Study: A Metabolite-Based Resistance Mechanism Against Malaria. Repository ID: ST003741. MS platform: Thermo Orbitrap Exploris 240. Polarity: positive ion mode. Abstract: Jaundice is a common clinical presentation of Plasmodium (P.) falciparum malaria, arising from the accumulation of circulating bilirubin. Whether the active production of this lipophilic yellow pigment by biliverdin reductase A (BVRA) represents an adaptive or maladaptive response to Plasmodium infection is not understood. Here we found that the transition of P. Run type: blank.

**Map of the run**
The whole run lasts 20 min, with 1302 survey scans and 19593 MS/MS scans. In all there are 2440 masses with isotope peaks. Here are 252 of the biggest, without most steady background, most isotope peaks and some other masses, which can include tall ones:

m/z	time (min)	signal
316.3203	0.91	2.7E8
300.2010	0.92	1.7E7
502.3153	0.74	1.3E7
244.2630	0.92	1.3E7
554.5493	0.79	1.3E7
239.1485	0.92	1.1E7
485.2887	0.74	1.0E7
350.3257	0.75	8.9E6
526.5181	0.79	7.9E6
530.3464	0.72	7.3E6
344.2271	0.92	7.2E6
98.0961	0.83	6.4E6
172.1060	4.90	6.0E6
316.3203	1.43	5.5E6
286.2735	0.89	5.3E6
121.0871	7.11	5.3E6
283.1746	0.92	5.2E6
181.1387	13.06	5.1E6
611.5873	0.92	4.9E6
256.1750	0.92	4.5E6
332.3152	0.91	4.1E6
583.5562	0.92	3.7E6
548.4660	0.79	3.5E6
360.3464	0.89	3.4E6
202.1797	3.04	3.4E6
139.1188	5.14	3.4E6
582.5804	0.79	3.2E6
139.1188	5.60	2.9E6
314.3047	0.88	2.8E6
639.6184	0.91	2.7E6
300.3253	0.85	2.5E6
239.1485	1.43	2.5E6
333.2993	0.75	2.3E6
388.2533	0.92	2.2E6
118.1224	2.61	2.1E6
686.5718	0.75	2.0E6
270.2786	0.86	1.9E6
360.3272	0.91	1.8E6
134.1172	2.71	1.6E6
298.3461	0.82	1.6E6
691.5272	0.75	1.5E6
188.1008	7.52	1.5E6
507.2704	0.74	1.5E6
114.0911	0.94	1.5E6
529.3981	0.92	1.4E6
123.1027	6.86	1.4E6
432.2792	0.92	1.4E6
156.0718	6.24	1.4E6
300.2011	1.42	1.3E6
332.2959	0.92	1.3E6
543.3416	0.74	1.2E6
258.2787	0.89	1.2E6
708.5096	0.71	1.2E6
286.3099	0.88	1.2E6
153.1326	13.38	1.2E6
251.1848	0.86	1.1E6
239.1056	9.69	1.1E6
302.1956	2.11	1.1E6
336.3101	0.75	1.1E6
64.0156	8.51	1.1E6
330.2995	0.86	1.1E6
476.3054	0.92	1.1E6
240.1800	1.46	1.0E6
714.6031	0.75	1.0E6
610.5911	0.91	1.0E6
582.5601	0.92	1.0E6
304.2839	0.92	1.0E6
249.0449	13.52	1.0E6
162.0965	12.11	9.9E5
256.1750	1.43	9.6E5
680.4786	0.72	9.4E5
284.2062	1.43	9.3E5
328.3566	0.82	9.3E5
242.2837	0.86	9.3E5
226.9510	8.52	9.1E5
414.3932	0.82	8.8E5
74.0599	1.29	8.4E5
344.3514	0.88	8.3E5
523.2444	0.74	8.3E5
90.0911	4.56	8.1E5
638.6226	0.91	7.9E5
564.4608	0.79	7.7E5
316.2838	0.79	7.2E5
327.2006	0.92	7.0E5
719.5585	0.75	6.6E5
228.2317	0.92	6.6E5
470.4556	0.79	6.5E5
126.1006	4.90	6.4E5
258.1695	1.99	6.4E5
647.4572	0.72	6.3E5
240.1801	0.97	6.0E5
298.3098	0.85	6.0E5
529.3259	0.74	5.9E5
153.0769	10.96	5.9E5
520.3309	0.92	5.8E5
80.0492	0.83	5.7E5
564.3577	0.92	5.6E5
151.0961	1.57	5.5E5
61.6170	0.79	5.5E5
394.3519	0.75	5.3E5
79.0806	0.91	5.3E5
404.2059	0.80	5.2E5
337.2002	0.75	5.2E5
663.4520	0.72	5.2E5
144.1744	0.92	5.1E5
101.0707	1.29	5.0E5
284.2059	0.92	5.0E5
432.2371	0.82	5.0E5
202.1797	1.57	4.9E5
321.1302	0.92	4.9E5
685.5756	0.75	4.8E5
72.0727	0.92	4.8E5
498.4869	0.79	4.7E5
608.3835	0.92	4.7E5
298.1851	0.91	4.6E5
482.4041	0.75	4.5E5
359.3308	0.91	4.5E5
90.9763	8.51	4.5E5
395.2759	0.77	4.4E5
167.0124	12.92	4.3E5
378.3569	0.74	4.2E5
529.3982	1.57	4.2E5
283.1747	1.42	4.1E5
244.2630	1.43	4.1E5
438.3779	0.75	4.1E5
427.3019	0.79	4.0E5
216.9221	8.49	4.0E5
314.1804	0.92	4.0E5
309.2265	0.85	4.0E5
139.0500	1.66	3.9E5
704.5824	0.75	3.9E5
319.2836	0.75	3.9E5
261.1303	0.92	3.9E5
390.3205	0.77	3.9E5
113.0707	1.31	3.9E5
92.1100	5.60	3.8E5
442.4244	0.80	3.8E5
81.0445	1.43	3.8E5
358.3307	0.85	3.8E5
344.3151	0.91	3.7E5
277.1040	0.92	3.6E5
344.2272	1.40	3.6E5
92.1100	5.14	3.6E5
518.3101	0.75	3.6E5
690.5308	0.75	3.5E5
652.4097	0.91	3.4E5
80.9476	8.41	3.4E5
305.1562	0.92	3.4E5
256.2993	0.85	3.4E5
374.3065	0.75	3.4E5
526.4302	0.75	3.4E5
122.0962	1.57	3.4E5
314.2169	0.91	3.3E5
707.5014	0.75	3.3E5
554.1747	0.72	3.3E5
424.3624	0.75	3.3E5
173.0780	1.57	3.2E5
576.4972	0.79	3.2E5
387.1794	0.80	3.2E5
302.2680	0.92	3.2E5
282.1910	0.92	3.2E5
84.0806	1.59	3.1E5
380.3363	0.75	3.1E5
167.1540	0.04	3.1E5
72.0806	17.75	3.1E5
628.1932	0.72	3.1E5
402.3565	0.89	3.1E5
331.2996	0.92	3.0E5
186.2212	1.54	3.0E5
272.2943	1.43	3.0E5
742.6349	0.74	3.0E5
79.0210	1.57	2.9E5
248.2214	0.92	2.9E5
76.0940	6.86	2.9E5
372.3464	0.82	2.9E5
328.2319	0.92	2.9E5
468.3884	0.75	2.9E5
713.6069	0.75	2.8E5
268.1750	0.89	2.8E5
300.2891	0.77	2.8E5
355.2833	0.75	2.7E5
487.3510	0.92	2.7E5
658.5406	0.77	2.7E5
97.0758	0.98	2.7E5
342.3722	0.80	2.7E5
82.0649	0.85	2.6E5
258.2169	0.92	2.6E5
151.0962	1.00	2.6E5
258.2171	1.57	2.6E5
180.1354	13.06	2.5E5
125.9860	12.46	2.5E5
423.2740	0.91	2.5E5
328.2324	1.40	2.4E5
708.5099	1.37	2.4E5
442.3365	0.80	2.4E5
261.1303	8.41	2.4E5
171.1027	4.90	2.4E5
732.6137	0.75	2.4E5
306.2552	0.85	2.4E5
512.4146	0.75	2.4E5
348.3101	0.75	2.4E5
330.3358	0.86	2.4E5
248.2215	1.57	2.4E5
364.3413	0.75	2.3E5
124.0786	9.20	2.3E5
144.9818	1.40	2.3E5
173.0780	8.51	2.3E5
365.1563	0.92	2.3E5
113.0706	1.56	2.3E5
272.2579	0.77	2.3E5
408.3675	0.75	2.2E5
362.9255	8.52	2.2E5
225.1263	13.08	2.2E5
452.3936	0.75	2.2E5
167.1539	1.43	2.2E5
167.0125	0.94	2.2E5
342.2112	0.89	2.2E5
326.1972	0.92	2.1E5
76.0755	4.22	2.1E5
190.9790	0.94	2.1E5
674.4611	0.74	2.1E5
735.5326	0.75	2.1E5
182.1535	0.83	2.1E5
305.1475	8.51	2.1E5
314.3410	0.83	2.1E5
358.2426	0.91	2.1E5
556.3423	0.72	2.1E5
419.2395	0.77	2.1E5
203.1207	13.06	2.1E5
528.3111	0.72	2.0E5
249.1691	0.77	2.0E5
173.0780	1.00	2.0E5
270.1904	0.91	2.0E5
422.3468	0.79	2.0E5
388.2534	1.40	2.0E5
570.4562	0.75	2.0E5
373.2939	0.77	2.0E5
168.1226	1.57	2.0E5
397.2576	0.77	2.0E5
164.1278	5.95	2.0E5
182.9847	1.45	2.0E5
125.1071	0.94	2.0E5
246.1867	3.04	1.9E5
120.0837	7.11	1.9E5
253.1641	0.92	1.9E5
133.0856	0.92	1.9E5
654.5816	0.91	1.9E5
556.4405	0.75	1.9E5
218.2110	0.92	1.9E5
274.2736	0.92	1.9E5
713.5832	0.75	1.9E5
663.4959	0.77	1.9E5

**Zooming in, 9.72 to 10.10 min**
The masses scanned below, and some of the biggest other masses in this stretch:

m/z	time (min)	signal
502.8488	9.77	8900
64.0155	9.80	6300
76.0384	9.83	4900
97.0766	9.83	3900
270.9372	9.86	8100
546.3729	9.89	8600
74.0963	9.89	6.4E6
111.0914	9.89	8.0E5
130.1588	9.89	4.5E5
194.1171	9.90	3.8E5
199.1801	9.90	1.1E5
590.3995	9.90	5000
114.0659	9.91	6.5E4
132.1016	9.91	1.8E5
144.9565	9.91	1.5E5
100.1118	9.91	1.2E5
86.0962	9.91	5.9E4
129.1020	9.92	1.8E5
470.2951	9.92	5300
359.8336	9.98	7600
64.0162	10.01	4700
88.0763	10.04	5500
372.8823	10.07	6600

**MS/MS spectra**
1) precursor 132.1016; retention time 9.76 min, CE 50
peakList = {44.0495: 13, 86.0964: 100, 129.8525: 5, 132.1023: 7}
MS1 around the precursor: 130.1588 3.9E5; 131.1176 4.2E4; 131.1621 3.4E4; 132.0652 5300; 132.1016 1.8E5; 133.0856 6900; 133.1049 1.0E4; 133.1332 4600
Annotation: Likely formula C6H13NO2 ([M+H]+, ion C6H14NO2+). Likely class: Carboxylic acids and derivatives.
Assigned peaks:
44.0495 C2H6N+ (loss of C4H8O2)
86.0964 C5H12N+ (loss of CH2O2)
132.1023 C6H14NO2+ precursor
Possible structures for C6H13NO2 [M+H]+ (probability):
Isoleucine, CCC(C)C(N)C(=O)O (0.23)
Leucine, CC(C)CC(N)C(=O)O (0.04)
none of these (0.73)

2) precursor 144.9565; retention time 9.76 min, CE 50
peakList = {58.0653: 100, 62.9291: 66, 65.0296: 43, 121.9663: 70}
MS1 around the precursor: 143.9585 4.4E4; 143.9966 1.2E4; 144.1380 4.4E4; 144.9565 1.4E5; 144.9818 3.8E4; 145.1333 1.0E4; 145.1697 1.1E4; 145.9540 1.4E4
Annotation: Likely inorganic or metal-containing ion. A better scan would help confirm this.

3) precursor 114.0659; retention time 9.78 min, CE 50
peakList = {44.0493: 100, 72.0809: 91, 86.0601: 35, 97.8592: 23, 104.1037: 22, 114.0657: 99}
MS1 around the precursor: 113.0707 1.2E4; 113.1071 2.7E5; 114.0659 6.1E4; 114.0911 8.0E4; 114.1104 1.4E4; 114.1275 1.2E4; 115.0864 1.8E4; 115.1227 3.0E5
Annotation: Unassigned. The spectrum may be mixed.

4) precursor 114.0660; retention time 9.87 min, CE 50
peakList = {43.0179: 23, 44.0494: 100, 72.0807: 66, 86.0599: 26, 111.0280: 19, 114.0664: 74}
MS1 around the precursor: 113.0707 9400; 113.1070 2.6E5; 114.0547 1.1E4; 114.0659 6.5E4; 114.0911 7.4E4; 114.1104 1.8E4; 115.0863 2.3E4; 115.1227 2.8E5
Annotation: Likely formula C4H7N3O ([M+H]+, ion C4H8N3O+).
Assigned peaks:
43.0179 C2H3O+ (loss of C2H5N3)
44.0494 C2H6N+ (loss of C2H2N2O)
114.0664 C4H8N3O+ precursor

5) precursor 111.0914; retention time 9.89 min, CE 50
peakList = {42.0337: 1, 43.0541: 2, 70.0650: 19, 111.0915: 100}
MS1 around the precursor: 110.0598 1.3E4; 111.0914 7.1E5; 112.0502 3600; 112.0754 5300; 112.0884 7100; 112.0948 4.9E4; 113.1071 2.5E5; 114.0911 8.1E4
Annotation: Ion formula C6H11N2+; adduct and structure open.
Assigned peaks:
42.0337 C2H4N+ (loss of C4H7N)
43.0541 C3H7+ (loss of C3H4N2)
70.0650 C4H8N+ (loss of C2H3N)
111.0915 C6H11N2+ precursor

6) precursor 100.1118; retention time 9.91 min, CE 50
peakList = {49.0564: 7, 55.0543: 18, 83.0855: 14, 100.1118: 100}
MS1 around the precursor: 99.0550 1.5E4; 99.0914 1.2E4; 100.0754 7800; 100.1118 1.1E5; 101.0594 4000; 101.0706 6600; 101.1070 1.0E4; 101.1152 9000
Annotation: Ion formula C6H14N+; adduct and structure open.
Assigned peaks:
55.0543 C4H7+ (loss of C2H7N)
83.0855 C6H11+ (loss of NH3)
100.1118 C6H14N+ precursor

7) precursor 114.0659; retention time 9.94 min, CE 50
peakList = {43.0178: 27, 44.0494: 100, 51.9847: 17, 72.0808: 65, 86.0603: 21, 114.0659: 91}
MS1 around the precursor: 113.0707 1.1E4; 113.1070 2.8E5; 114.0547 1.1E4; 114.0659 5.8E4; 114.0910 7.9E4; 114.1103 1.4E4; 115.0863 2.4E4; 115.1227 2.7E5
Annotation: Unassigned. The spectrum may be mixed.

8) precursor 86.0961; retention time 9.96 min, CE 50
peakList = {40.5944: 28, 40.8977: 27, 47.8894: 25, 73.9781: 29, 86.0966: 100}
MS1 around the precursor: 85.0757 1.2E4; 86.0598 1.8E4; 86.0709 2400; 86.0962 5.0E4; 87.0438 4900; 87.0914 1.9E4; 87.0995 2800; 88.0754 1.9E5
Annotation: Ion formula C5H12N+; adduct and structure open. A better scan would help confirm this. Some main peaks are unassigned, so the spectrum may be mixed.

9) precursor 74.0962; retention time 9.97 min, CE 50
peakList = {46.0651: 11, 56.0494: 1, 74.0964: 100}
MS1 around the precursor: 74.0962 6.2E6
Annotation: Ion formula C4H12N+; adduct and structure open. Likely class: Organonitrogen compounds.
Assigned peaks:
46.0651 C2H8N+ (loss of C2H4)
74.0964 C4H12N+ precursor

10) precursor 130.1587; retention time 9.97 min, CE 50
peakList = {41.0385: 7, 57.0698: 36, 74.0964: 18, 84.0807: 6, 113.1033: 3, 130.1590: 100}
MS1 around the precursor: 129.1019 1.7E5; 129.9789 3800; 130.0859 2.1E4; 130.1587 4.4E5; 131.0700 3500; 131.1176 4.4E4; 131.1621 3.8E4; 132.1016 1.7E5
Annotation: Ion formula C8H20N+; adduct and structure open. Likely class: Organonitrogen compounds.
Assigned peaks:
41.0385 C3H5+
57.0698 C4H9+ (loss of C4H11N)
74.0964 C4H12N+ (loss of C4H8)
130.1590 C8H20N+ precursor

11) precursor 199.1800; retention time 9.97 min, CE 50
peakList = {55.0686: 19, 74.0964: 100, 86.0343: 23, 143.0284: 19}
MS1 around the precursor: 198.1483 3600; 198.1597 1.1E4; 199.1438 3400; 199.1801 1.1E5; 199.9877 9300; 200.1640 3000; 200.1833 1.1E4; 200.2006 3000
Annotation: Best ion formula, uncertain: C11H23N2O+.
Assigned peaks:
74.0964 C4H12N+

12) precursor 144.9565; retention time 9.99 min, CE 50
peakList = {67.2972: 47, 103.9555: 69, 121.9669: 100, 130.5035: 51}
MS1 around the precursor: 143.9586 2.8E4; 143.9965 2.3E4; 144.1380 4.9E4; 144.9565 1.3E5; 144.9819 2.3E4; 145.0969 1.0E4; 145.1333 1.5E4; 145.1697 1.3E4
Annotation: Likely inorganic or metal-containing ion. A better scan would help confirm this.

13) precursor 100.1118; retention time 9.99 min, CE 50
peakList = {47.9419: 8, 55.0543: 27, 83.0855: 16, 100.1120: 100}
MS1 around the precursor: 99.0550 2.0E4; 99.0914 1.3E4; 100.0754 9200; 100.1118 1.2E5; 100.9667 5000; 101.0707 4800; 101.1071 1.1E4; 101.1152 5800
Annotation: Ion formula C6H14N+; adduct and structure open.
Assigned peaks:
55.0543 C4H7+ (loss of C2H7N)
83.0855 C6H11+ (loss of NH3)
100.1120 C6H14N+ precursor

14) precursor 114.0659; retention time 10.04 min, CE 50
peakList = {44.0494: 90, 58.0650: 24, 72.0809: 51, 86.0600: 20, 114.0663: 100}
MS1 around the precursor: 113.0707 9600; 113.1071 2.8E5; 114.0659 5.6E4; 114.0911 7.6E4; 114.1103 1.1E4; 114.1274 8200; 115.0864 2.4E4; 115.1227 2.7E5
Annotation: Likely formula C4H7N3O ([M+H]+, ion C4H8N3O+). The spectrum may be mixed.
Assigned peaks:
44.0494 C2H6N+ (loss of C2H2N2O)
58.0650 C3H8N+ (loss of CN2O)
114.0663 C4H8N3O+ precursor

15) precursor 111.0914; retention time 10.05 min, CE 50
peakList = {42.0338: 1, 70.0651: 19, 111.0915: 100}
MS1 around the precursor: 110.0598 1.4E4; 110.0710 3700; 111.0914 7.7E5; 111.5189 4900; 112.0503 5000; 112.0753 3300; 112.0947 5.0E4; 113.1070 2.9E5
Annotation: Ion formula C6H11N2+; adduct and structure open.
Assigned peaks:
42.0338 C2H4N+ (loss of C4H7N)
70.0651 C4H8N+ (loss of C2H3N)
111.0915 C6H11N2+ precursor

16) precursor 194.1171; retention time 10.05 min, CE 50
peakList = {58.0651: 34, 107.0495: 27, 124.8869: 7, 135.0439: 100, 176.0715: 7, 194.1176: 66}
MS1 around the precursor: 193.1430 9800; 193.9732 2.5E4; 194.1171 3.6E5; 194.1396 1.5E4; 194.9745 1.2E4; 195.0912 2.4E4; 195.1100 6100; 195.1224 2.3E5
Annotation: Neutral losses: C3H9N to 135.0439.

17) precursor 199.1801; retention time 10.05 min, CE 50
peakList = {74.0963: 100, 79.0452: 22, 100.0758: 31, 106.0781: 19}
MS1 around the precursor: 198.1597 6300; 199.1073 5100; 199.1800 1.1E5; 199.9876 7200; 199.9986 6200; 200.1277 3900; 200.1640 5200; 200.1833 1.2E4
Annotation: Ion formula C11H23N2O+; adduct and structure open. Likely class: Organic carbonic acids and derivatives.
Assigned peaks:
74.0963 C4H12N+
100.0758 C5H10NO+ (loss of C6H13N)
106.0781 C8H10+•
Possible structures for C11H22N2O [M+H]+ (probability):
3-cyclohexyl-1,1-diethylurea, CCN(CC)C(=O)NC1CCCCC1 (0.18)
none of these (0.82)

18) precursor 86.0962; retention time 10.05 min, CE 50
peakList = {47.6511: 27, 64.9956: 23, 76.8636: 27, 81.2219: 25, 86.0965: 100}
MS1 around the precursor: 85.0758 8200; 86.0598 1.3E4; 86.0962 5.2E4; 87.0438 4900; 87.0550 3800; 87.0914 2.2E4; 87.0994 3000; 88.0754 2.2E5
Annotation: Ion formula C5H12N+; adduct and structure open. A better scan would help confirm this. Some main peaks are unassigned, so the spectrum may be mixed.

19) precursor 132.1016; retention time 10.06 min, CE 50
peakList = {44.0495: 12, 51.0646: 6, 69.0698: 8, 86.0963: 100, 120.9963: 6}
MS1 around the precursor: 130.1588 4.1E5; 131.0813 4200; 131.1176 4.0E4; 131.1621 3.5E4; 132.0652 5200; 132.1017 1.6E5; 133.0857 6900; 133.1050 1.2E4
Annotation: Likely formula C6H13NO2 ([M+H]+, ion C6H14NO2+). Likely class: Carboxylic acids and derivatives.
Assigned peaks:
44.0495 C2H6N+ (loss of C4H8O2)
69.0698 C5H9+ (loss of CH5NO2)
86.0963 C5H12N+ (loss of CH2O2)
Possible structures for C6H13NO2 [M+H]+ (probability):
Leucine, CC(C)CC(N)C(=O)O (0.26)
none of these (0.74)

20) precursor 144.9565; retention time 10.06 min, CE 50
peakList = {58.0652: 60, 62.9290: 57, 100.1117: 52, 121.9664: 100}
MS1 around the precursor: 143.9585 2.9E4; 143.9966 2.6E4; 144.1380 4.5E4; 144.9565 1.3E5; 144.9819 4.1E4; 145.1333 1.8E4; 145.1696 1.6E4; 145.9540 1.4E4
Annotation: Likely inorganic or metal-containing ion.

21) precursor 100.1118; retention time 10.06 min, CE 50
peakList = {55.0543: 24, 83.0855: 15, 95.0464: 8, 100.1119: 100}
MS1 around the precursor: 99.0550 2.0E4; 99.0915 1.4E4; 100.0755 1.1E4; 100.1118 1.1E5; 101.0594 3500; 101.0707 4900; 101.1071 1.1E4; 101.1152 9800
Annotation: Ion formula C6H14N+; adduct and structure open.
Assigned peaks:
55.0543 C4H7+ (loss of C2H7N)
83.0855 C6H11+ (loss of NH3)
100.1119 C6H14N+ precursor

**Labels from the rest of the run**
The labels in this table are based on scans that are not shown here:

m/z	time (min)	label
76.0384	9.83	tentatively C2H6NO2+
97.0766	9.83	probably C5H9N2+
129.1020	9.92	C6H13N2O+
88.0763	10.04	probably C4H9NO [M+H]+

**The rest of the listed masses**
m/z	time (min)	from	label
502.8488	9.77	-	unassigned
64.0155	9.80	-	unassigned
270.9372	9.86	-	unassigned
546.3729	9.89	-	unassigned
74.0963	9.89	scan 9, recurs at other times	C4H12N+ (perhaps background, or a peak's tail)
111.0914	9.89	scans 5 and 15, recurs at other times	C6H11N2+ (perhaps background, or a peak's tail)
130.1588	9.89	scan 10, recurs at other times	C8H20N+ (perhaps background, or a peak's tail)
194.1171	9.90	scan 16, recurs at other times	unassigned (perhaps background, or a peak's tail)
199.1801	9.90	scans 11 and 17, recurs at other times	tentatively C11H23N2O+ (perhaps background, or a peak's tail)
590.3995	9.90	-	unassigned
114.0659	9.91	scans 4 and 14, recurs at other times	probably C4H7N3O [M+H]+ (perhaps background, or a peak's tail)
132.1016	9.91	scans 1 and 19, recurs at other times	probably C6H13NO2 [M+H]+ (perhaps background, or a peak's tail)
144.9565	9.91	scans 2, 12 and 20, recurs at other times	probably an inorganic or metal-containing ion (perhaps background, or a peak's tail)
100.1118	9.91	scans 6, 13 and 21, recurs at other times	C6H14N+ (perhaps background, or a peak's tail)
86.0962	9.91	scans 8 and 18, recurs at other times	probably C5H12N+ (the spectrum may be mixed) (perhaps background, or a peak's tail)
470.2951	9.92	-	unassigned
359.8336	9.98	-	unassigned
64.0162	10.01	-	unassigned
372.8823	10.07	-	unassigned